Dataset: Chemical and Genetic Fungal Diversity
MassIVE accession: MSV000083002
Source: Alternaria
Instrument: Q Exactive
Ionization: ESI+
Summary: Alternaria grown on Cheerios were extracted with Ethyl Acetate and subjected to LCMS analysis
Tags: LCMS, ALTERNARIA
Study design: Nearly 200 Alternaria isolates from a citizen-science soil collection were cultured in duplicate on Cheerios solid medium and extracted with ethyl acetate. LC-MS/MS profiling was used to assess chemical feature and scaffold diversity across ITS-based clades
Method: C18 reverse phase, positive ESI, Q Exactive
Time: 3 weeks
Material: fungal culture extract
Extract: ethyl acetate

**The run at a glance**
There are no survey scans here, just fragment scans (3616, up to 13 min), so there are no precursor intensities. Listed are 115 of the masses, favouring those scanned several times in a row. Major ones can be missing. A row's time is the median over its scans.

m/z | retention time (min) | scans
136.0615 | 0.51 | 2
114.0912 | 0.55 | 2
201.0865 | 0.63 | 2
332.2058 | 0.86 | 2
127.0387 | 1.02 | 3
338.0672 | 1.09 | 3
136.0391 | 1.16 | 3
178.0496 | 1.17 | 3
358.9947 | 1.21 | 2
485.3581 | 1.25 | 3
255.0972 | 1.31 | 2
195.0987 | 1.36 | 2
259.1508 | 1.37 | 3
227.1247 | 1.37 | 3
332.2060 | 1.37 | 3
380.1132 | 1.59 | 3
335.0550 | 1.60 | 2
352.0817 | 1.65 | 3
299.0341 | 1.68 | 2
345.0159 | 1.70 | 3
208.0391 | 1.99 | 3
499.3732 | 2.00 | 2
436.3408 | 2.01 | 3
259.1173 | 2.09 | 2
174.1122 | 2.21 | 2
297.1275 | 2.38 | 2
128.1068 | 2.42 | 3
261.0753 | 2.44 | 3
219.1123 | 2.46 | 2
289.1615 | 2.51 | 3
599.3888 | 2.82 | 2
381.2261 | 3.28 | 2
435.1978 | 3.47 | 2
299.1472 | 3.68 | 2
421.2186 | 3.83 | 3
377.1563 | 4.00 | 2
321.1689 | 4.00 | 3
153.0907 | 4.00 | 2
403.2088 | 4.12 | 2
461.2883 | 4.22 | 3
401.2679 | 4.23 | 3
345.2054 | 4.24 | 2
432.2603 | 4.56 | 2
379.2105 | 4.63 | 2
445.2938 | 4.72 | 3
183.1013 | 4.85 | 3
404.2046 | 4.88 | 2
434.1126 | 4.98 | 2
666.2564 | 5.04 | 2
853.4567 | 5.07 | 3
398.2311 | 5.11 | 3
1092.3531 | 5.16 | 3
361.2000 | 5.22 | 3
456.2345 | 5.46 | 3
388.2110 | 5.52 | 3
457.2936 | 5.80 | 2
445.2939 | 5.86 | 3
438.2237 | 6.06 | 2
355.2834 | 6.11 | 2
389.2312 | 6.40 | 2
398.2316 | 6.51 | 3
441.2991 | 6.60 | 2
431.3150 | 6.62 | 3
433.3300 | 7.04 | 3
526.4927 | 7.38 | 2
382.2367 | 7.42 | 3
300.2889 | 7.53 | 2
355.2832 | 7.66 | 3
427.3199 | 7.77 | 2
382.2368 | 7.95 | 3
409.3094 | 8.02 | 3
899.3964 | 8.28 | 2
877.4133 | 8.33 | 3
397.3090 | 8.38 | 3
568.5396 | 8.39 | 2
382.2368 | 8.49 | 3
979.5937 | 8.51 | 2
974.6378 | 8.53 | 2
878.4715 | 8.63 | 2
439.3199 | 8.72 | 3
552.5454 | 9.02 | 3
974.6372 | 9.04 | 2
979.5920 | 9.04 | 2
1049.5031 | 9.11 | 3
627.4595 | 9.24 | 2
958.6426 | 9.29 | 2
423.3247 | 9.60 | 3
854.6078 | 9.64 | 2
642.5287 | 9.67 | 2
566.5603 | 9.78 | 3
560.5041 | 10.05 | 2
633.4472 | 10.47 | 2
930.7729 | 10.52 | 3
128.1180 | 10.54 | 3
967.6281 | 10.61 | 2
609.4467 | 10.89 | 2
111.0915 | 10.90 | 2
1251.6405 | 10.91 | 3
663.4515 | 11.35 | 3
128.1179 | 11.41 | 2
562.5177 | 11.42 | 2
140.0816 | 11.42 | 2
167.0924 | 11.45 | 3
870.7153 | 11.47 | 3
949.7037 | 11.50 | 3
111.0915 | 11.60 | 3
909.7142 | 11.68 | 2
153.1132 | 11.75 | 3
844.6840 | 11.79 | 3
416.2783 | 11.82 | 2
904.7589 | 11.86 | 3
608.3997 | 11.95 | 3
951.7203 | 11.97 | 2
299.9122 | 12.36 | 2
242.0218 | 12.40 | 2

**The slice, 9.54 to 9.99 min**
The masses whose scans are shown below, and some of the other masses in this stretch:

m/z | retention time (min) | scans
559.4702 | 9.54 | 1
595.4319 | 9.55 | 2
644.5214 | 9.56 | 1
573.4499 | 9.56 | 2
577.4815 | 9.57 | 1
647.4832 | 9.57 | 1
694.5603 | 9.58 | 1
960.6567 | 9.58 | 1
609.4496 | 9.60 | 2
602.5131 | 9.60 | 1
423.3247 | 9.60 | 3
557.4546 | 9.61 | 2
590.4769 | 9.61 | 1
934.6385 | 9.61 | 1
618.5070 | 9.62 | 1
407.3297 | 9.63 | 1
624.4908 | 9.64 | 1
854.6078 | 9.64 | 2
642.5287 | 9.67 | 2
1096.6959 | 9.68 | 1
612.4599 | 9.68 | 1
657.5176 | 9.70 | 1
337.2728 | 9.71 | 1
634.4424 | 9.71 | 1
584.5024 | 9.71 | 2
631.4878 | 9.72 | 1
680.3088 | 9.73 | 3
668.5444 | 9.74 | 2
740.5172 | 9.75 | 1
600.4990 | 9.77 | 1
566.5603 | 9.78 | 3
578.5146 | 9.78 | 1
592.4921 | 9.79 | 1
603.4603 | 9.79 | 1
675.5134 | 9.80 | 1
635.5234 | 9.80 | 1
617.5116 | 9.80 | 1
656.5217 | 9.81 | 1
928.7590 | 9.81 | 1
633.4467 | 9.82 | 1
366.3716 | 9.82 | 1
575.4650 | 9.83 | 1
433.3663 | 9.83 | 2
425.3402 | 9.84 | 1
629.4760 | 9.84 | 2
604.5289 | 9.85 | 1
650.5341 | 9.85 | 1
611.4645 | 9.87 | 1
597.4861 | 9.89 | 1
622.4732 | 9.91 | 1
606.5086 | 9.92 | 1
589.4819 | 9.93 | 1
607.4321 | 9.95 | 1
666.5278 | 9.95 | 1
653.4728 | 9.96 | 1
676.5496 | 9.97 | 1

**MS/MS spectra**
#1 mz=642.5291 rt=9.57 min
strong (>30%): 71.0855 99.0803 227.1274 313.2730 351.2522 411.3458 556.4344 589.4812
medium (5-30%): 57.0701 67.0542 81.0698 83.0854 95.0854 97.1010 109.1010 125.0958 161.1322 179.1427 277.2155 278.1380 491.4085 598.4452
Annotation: Best ion formula, uncertain: C37H72NO7+. Confidence 0.81.
Assigned peaks: m/z 589.4812 C37H65O5+ loss of 2 H2O + NH3; m/z 411.3458 C25H47O4+; m/z 351.2522 C21H35O4+; m/z 313.2730 C19H37O3+; m/z 278.1380 C15H20NO4+; m/z 277.2155 C18H29O2+; m/z 227.1274 C12H19O4+; m/z 179.1427 C12H19O+; m/z 161.1322 C12H17+; m/z 125.0958 C8H13O+; m/z 109.1010 C8H13+; m/z 99.0803 C6H11O+; m/z 97.1010 C7H13+; m/z 95.0854 C7H11+; m/z 83.0854 C6H11+; m/z 81.0698 C6H9+; m/z 71.0855 C5H11+; m/z 67.0542 C5H7+; m/z 57.0701 C4H9+

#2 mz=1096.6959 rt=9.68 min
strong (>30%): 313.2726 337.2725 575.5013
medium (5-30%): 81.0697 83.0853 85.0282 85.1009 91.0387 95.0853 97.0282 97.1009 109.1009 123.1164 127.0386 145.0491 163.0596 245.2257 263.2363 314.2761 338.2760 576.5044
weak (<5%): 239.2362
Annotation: By mass alone: 145.0491 C6H9O4+, 127.0386 C6H7O3+, 123.1164 C9H15+, 109.1009 C8H13+, 97.1009 C7H13+, 97.0282 C5H5O2+, 95.0853 C7H11+, 91.0387 C3H7O3+, 85.1009 C6H13+, 85.0282 C4H5O2+, 83.0853 C6H11+, 81.0697 C6H9+.

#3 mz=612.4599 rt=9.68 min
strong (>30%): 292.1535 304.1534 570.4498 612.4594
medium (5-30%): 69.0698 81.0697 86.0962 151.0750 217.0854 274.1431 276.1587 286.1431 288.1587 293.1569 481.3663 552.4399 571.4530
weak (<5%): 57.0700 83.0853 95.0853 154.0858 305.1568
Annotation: Mass differences fit C2H2O to 570.4498, C2H4O2 to 552.4399. Tentative formulas, best first: C38H62NO5+ 0.66. Under C38H62NO5+: assigned product ions: 570.4498 C36H60NO4+, 552.4399 C36H58NO3+, 481.3663 C32H49O3+, 304.1534 C17H22NO4+, 292.1535 C16H22NO4+, 288.1587 C17H22NO3+, 286.1431 C17H20NO3+, 276.1587 C16H22NO3+, 274.1431 C16H20NO3+, 217.0854 C13H13O3+, 154.0858 C8H12NO2+, 151.0750 C9H11O2+, 95.0853 C7H11+, 81.0697 C6H9+, 69.0698 C5H9+, 57.0700 C4H9+.

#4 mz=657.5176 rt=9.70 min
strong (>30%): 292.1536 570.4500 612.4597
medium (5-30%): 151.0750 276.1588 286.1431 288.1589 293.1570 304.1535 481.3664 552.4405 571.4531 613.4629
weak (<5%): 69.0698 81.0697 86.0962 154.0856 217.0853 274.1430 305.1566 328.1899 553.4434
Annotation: Mass differences fit C2H7N to 612.4597. Tentative formulas, best first: C40H69N2O5+ 0.22.

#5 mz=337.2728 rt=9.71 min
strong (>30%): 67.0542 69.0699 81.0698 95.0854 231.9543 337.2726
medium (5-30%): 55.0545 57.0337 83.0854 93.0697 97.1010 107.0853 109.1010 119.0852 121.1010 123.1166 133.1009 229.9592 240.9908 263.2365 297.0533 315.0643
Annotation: Tentatively the lipid MG 18:2 (C21H38O4, [M+H-H2O]+). Confidence 0.69.
Assigned peaks: m/z 337.2726 C21H37O3+ precursor; m/z 263.2365 C18H31O+ loss of C3H6O2; m/z 133.1009 C10H13+; m/z 123.1166 C9H15+; m/z 119.0852 C9H11+; m/z 109.1010 C8H13+; m/z 107.0853 C8H11+; m/z 97.1010 C7H13+; m/z 95.0854 C7H11+; m/z 93.0697 C7H9+; m/z 83.0854 C6H11+; m/z 81.0698 C6H9+; m/z 69.0699 C5H9+; m/z 67.0542 C5H7+; m/z 57.0337 C3H5O+; m/z 55.0545 C4H7+

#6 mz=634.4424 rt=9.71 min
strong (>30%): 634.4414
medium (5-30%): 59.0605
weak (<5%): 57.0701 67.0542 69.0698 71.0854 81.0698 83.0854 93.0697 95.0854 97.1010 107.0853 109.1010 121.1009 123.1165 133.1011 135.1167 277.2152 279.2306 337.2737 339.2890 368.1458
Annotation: By mass alone: 135.1167 C10H15+, 133.1011 C10H13+, 123.1165 C9H15+, 109.1010 C8H13+, 107.0853 C8H11+, 97.1010 C7H13+, 95.0854 C7H11+, 93.0697 C7H9+, 83.0854 C6H11+, 81.0698 C6H9+, 71.0854 C5H11+, 69.0698 C5H9+, 67.0542 C5H7+, 59.0605 C2H7N2+, 57.0701 C4H9+.

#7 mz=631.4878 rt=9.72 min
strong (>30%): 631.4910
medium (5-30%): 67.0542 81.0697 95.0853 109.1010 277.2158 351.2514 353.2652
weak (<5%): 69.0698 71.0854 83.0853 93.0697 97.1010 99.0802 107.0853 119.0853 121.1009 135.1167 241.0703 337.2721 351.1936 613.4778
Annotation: Best ion formula, uncertain: C37H68NaO6+.
Assigned peaks: m/z 631.4910 C37H68NaO6+ precursor; m/z 613.4778 C37H66NaO5+ loss of H2O; m/z 353.2652 C19H38NaO4+; m/z 351.2514 C21H35O4+; m/z 337.2721 C21H37O3+; m/z 277.2158 C18H29O2+; m/z 135.1167 C10H15+; m/z 119.0853 C9H11+; m/z 109.1010 C8H13+; m/z 107.0853 C8H11+; m/z 99.0802 C6H11O+; m/z 97.1010 C7H13+; m/z 95.0853 C7H11+; m/z 93.0697 C7H9+; m/z 83.0853 C6H11+; m/z 81.0697 C6H9+; m/z 71.0854 C5H11+; m/z 69.0698 C5H9+; m/z 67.0542 C5H7+

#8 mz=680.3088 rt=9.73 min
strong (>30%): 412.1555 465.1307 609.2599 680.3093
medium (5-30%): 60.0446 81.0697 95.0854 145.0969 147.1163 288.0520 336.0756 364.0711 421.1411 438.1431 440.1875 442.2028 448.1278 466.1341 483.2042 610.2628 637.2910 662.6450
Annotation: By mass alone: 147.1163 C11H15+, 145.0969 C6H13N2O2+, 95.0854 C7H11+, 81.0697 C6H9+, 60.0446 C2H6NO+.

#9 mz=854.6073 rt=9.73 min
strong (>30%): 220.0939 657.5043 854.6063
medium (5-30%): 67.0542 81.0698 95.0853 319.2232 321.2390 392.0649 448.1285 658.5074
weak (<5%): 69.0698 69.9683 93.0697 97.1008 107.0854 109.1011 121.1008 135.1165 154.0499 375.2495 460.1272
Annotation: By mass alone: 95.0853 C7H11+, 81.0698 C6H9+, 67.0542 C5H7+.

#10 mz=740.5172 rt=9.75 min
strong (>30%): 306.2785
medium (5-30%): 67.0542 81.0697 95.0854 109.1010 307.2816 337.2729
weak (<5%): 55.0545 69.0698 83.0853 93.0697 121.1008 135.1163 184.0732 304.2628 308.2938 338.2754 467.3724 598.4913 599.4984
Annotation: Likely formula C41H74NO8P ([M+H]+, ion C41H75NO8P+). Confidence 0.97. Likely class: Glycerophospholipids.
Assigned peaks: m/z 467.3724 C28H51O5+; m/z 337.2729 C21H37O3+; m/z 306.2785 C20H36NO+; m/z 304.2628 C20H34NO+; m/z 109.1010 C8H13+; m/z 95.0854 C7H11+; m/z 83.0853 C6H11+; m/z 81.0697 C6H9+; m/z 67.0542 C5H7+

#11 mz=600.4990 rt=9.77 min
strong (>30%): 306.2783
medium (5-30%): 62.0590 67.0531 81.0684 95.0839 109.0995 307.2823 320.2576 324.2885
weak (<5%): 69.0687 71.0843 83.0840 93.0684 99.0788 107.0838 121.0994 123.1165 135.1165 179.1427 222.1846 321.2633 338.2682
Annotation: Tentative formulas, best first: C38H66NO4+ 0.09.

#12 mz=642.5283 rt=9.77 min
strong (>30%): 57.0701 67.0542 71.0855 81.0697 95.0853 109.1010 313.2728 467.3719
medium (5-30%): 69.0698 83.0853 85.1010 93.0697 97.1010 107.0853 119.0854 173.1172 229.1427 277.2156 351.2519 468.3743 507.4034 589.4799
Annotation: Best ion formula, uncertain: C37H72NO7+. Confidence 0.69.
Assigned peaks: m/z 589.4799 C37H65O5+ loss of 2 H2O + NH3; m/z 467.3719 C28H51O5+; m/z 351.2519 C21H35O4+; m/z 313.2728 C19H37O3+; m/z 277.2156 C18H29O2+; m/z 229.1427 C12H21O4+; m/z 173.1172 C9H17O3+; m/z 119.0854 C9H11+; m/z 109.1010 C8H13+; m/z 107.0853 C8H11+; m/z 97.1010 C7H13+; m/z 95.0853 C7H11+; m/z 93.0697 C7H9+; m/z 85.1010 C6H13+; m/z 83.0853 C6H11+; m/z 81.0697 C6H9+; m/z 71.0855 C5H11+; m/z 69.0698 C5H9+; m/z 67.0542 C5H7+; m/z 57.0701 C4H9+

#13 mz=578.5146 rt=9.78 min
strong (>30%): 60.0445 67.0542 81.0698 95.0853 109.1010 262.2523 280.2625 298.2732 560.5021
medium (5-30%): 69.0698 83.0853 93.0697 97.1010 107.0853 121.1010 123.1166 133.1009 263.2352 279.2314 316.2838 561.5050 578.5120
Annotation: Likely formula C36H67NO4 ([M+H]+, ion C36H68NO4+). Confidence 0.78.
Assigned peaks: m/z 578.5120 C36H68NO4+ precursor; m/z 560.5021 C36H66NO3+ loss of H2O; m/z 316.2838 C18H38NO3+; m/z 298.2732 C18H36NO2+; m/z 280.2625 C18H34NO+; m/z 279.2314 C18H31O2+; m/z 262.2523 C18H32N+; m/z 133.1009 C10H13+; m/z 123.1166 C9H15+; m/z 109.1010 C8H13+; m/z 107.0853 C8H11+; m/z 97.1010 C7H13+; m/z 95.0853 C7H11+; m/z 93.0697 C7H9+; m/z 83.0853 C6H11+; m/z 81.0698 C6H9+; m/z 69.0698 C5H9+; m/z 67.0542 C5H7+; m/z 60.0445 C2H6NO+

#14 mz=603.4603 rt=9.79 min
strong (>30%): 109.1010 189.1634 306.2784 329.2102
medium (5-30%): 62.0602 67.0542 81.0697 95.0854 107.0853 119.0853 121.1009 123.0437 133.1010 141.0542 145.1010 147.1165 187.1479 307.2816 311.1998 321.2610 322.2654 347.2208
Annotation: Best ion formula, uncertain: C37H63O6+. Confidence 0.56.
Assigned peaks: m/z 347.2208 C21H31O4+; m/z 329.2102 C21H29O3+; m/z 322.2654 C24H34+•; m/z 311.1998 C21H27O2+; m/z 189.1634 C14H21+; m/z 187.1479 C14H19+; m/z 147.1165 C11H15+; m/z 145.1010 C11H13+; m/z 141.0542 C7H9O3+; m/z 133.1010 C10H13+; m/z 123.0437 C7H7O2+; m/z 119.0853 C9H11+; m/z 109.1010 C8H13+; m/z 107.0853 C8H11+; m/z 95.0854 C7H11+; m/z 81.0697 C6H9+; m/z 67.0542 C5H7+

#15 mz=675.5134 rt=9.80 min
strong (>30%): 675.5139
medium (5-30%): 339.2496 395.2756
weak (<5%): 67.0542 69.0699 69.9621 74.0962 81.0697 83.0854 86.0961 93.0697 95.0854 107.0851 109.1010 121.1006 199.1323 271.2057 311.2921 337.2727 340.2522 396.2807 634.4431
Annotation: Best ion formula, uncertain: C39H72NaO7+.
Assigned peaks: m/z 675.5139 C39H72NaO7+ precursor; m/z 395.2756 C21H40NaO5+; m/z 339.2496 C18H36NaO4+; m/z 337.2727 C21H37O3+; m/z 271.2057 C19H27O+; m/z 199.1323 C11H19O3+; m/z 109.1010 C8H13+; m/z 107.0851 C8H11+; m/z 95.0854 C7H11+; m/z 93.0697 C7H9+; m/z 83.0854 C6H11+; m/z 81.0697 C6H9+; m/z 69.0699 C5H9+; m/z 67.0542 C5H7+

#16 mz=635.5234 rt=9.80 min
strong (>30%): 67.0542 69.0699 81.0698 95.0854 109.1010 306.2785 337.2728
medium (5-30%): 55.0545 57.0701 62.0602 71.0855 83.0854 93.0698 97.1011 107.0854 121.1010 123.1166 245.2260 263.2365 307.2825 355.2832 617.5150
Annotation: Best ion formula, uncertain: C39H71O6+. This ion alone may not settle the call. Confidence 0.80.
Assigned peaks: m/z 617.5150 C39H69O5+ loss of H2O; m/z 355.2832 C21H39O4+; m/z 337.2728 C21H37O3+; m/z 263.2365 C18H31O+; m/z 245.2260 C18H29+; m/z 123.1166 C9H15+; m/z 109.1010 C8H13+; m/z 107.0854 C8H11+; m/z 97.1011 C7H13+; m/z 95.0854 C7H11+; m/z 93.0698 C7H9+; m/z 83.0854 C6H11+; m/z 81.0698 C6H9+; m/z 71.0855 C5H11+; m/z 69.0699 C5H9+; m/z 67.0542 C5H7+; m/z 57.0701 C4H9+; m/z 55.0545 C4H7+

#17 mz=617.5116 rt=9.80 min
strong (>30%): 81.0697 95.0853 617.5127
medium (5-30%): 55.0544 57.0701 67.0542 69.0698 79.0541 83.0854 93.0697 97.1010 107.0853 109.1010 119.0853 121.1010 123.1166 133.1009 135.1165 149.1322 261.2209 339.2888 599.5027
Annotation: Best ion formula, uncertain: C39H69O5+. Confidence 0.70.
Assigned peaks: m/z 617.5127 C39H69O5+ precursor; m/z 599.5027 C39H67O4+ loss of H2O; m/z 339.2888 C21H39O3+; m/z 261.2209 C18H29O+; m/z 149.1322 C11H17+; m/z 135.1165 C10H15+; m/z 133.1009 C10H13+; m/z 123.1166 C9H15+; m/z 119.0853 C9H11+; m/z 109.1010 C8H13+; m/z 107.0853 C8H11+; m/z 97.1010 C7H13+; m/z 95.0853 C7H11+; m/z 93.0697 C7H9+; m/z 83.0854 C6H11+; m/z 81.0697 C6H9+; m/z 79.0541 C6H7+; m/z 69.0698 C5H9+; m/z 67.0542 C5H7+; m/z 57.0701 C4H9+; m/z 55.0544 C4H7+

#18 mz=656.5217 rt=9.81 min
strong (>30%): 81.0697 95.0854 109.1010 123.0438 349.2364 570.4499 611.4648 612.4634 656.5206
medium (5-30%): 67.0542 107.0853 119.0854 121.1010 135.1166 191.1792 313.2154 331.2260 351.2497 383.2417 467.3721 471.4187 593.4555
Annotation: Mass differences fit C2H7N to 611.4648. By mass alone: 135.1166 C10H15+, 123.0438 C7H7O2+, 119.0854 C9H11+, 109.1010 C8H13+, 107.0853 C8H11+, 95.0854 C7H11+, 81.0697 C6H9+, 67.0542 C5H7+. Tentative formulas, best first: C41H70NO5+ 0.23.

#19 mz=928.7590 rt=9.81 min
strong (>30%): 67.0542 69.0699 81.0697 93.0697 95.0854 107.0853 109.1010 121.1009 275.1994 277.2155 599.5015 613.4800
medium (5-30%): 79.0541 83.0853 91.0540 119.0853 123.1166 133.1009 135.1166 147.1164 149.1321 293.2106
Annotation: Best ion formula, uncertain: C57H102NO8+.
Assigned peaks: m/z 613.4800 C39H65O5+; m/z 599.5015 C39H67O4+; m/z 293.2106 C18H29O3+; m/z 277.2155 C18H29O2+; m/z 275.1994 C18H27O2+; m/z 149.1321 C11H17+; m/z 147.1164 C11H15+; m/z 135.1166 C10H15+; m/z 133.1009 C10H13+; m/z 123.1166 C9H15+; m/z 119.0853 C9H11+; m/z 109.1010 C8H13+; m/z 107.0853 C8H11+; m/z 95.0854 C7H11+; m/z 93.0697 C7H9+; m/z 91.0540 C7H7+; m/z 83.0853 C6H11+; m/z 81.0697 C6H9+; m/z 79.0541 C6H7+; m/z 69.0699 C5H9+; m/z 67.0542 C5H7+

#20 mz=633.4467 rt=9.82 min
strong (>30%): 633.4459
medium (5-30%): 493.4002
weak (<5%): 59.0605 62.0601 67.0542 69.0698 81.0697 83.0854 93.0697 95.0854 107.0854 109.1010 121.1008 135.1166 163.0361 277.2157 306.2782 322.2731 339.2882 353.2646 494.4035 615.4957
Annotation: Best ion formula, uncertain: C39H62NaO5+. This scan alone may not settle the call. Confidence 0.74.
Assigned peaks: m/z 633.4459 C39H62NaO5+ precursor; m/z 493.4002 C32H54NaO2+; m/z 339.2882 C21H39O3+; m/z 163.0361 C7H8NaO3+; m/z 109.1010 C8H13+; m/z 107.0854 C8H11+; m/z 95.0854 C7H11+; m/z 93.0697 C7H9+; m/z 83.0854 C6H11+; m/z 81.0697 C6H9+; m/z 69.0698 C5H9+; m/z 67.0542 C5H7+

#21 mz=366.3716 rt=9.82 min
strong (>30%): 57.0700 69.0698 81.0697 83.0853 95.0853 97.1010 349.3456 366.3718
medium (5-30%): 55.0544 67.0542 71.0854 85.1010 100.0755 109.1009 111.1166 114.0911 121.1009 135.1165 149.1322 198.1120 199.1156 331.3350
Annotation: Likely formula C24H47NO ([M+H]+, ion C24H48NO+). Confidence 0.95. Likely class: Fatty Acyls.
Assigned peaks: m/z 366.3718 C24H48NO+ precursor; m/z 349.3456 C24H45O+ loss of NH3; m/z 331.3350 C24H43+ loss of H2O + NH3; m/z 149.1322 C11H17+; m/z 135.1165 C10H15+; m/z 114.0911 C6H12NO+; m/z 111.1166 C8H15+; m/z 109.1009 C8H13+; m/z 100.0755 C5H10NO+; m/z 97.1010 C7H13+; m/z 95.0853 C7H11+; m/z 85.1010 C6H13+; m/z 83.0853 C6H11+; m/z 81.0697 C6H9+; m/z 71.0854 C5H11+; m/z 69.0698 C5H9+; m/z 67.0542 C5H7+; m/z 57.0700 C4H9+; m/z 55.0544 C4H7+

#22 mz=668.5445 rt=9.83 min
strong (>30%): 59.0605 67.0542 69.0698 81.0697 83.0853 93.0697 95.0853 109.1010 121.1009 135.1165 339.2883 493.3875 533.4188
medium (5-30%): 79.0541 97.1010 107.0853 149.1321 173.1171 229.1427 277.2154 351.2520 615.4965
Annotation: Best ion formula, uncertain: C39H74NO7+.
Assigned peaks: m/z 615.4965 C39H67O5+ loss of 2 H2O + NH3; m/z 493.3875 C30H53O5+; m/z 351.2520 C21H35O4+; m/z 339.2883 C21H39O3+; m/z 277.2154 C18H29O2+; m/z 229.1427 C12H21O4+; m/z 173.1171 C9H17O3+; m/z 149.1321 C11H17+; m/z 135.1165 C10H15+; m/z 109.1010 C8H13+; m/z 107.0853 C8H11+; m/z 97.1010 C7H13+; m/z 95.0853 C7H11+; m/z 93.0697 C7H9+; m/z 83.0853 C6H11+; m/z 81.0697 C6H9+; m/z 79.0541 C6H7+; m/z 69.0698 C5H9+; m/z 67.0542 C5H7+

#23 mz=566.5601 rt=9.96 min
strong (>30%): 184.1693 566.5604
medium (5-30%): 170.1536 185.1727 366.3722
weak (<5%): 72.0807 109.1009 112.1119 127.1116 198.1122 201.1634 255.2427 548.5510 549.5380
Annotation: Likely formula C35H71N3O2 ([M+H]+, ion C35H72N3O2+). Confidence 0.88. Likely class: Fatty Acyls.
Candidates for C35H71N3O2 [M+H]+, with the chance of each: 0.14 CCCCCCCCCCCCCCCCCCCC(=O)NCCCCNCCCNC(=O)CCCCCCC (in silico); 0.86 something else
Assigned peaks: m/z 566.5604 C35H72N3O2+ precursor; m/z 366.3722 C24H48NO+; m/z 201.1634 C15H21+; m/z 184.1693 C11H22NO+; m/z 170.1536 C10H20NO+; m/z 127.1116 C8H15O+

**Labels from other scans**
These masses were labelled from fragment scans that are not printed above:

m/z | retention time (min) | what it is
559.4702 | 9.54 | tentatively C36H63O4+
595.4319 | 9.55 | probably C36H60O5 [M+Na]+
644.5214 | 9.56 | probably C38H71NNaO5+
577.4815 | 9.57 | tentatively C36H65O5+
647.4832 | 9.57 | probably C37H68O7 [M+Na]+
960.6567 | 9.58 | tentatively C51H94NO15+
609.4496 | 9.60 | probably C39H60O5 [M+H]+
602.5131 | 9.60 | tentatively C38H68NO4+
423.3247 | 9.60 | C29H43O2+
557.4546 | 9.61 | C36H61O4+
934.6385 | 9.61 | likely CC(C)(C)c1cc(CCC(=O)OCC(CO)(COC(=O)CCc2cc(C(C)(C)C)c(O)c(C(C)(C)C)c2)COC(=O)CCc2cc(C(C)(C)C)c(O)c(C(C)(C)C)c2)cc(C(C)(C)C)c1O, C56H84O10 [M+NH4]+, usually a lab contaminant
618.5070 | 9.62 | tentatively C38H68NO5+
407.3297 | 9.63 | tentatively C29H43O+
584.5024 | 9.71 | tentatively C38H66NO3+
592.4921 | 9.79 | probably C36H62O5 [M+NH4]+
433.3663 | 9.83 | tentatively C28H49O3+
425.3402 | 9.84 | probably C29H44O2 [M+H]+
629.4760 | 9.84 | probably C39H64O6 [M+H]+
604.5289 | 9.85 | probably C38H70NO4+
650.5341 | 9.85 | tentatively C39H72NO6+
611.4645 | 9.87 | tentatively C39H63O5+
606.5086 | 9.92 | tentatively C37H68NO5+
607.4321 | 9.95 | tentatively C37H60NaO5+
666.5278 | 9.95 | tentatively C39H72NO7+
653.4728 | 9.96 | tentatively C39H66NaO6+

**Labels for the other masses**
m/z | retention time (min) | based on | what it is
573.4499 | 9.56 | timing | probably [M+H]+ of the molecule that gives 595.4319 (C36H60O5)
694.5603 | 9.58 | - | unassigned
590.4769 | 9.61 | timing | probably [M+NH4]+ of the molecule that gives 595.4319 (C36H60O5)
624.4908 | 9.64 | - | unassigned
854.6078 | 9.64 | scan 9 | unassigned
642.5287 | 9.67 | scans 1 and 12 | tentatively C37H72NO7+
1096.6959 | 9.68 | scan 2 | unassigned
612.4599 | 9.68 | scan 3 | unassigned
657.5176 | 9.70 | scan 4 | unassigned
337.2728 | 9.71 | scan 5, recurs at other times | tentatively MG 18:2, C21H38O4 [M+H-H2O]+ (perhaps background, or a peak's tail)
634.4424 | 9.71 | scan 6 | unassigned
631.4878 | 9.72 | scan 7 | tentatively C37H68NaO6+
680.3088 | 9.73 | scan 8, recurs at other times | unassigned (perhaps background, or a peak's tail)
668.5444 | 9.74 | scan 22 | tentatively C39H74NO7+
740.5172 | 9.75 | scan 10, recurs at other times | probably C41H74NO8P [M+H]+ (perhaps background, or a peak's tail)
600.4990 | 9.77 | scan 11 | unassigned
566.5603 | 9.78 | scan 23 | probably C35H71N3O2 [M+H]+
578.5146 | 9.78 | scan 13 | probably C36H67NO4 [M+H]+
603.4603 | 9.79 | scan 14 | tentatively C37H63O6+
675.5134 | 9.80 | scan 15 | tentatively C39H72NaO7+
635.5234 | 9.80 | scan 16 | tentatively C39H71O6+
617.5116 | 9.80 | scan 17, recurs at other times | tentatively C39H69O5+ (perhaps background, or a peak's tail)
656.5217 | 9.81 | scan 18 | unassigned
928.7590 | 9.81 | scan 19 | tentatively C57H102NO8+
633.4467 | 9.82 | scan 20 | tentatively C39H62NaO5+
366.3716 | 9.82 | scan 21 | probably C24H47NO [M+H]+
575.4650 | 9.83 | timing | probably [M+H]+ of the molecule that gives 592.4921 (C36H62O5)
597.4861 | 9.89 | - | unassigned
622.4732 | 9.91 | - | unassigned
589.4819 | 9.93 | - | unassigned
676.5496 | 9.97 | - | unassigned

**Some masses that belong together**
- At 9.55 min, 3 masses probably come from one molecule, C36H60O5: 595.4319 [M+Na]+, 573.4499 [M+H]+ and 590.4769 [M+NH4]+.
- At 9.79 min, 2 masses probably come from one molecule, C36H62O5: 592.4921 [M+NH4]+ and 575.4650 [M+H]+.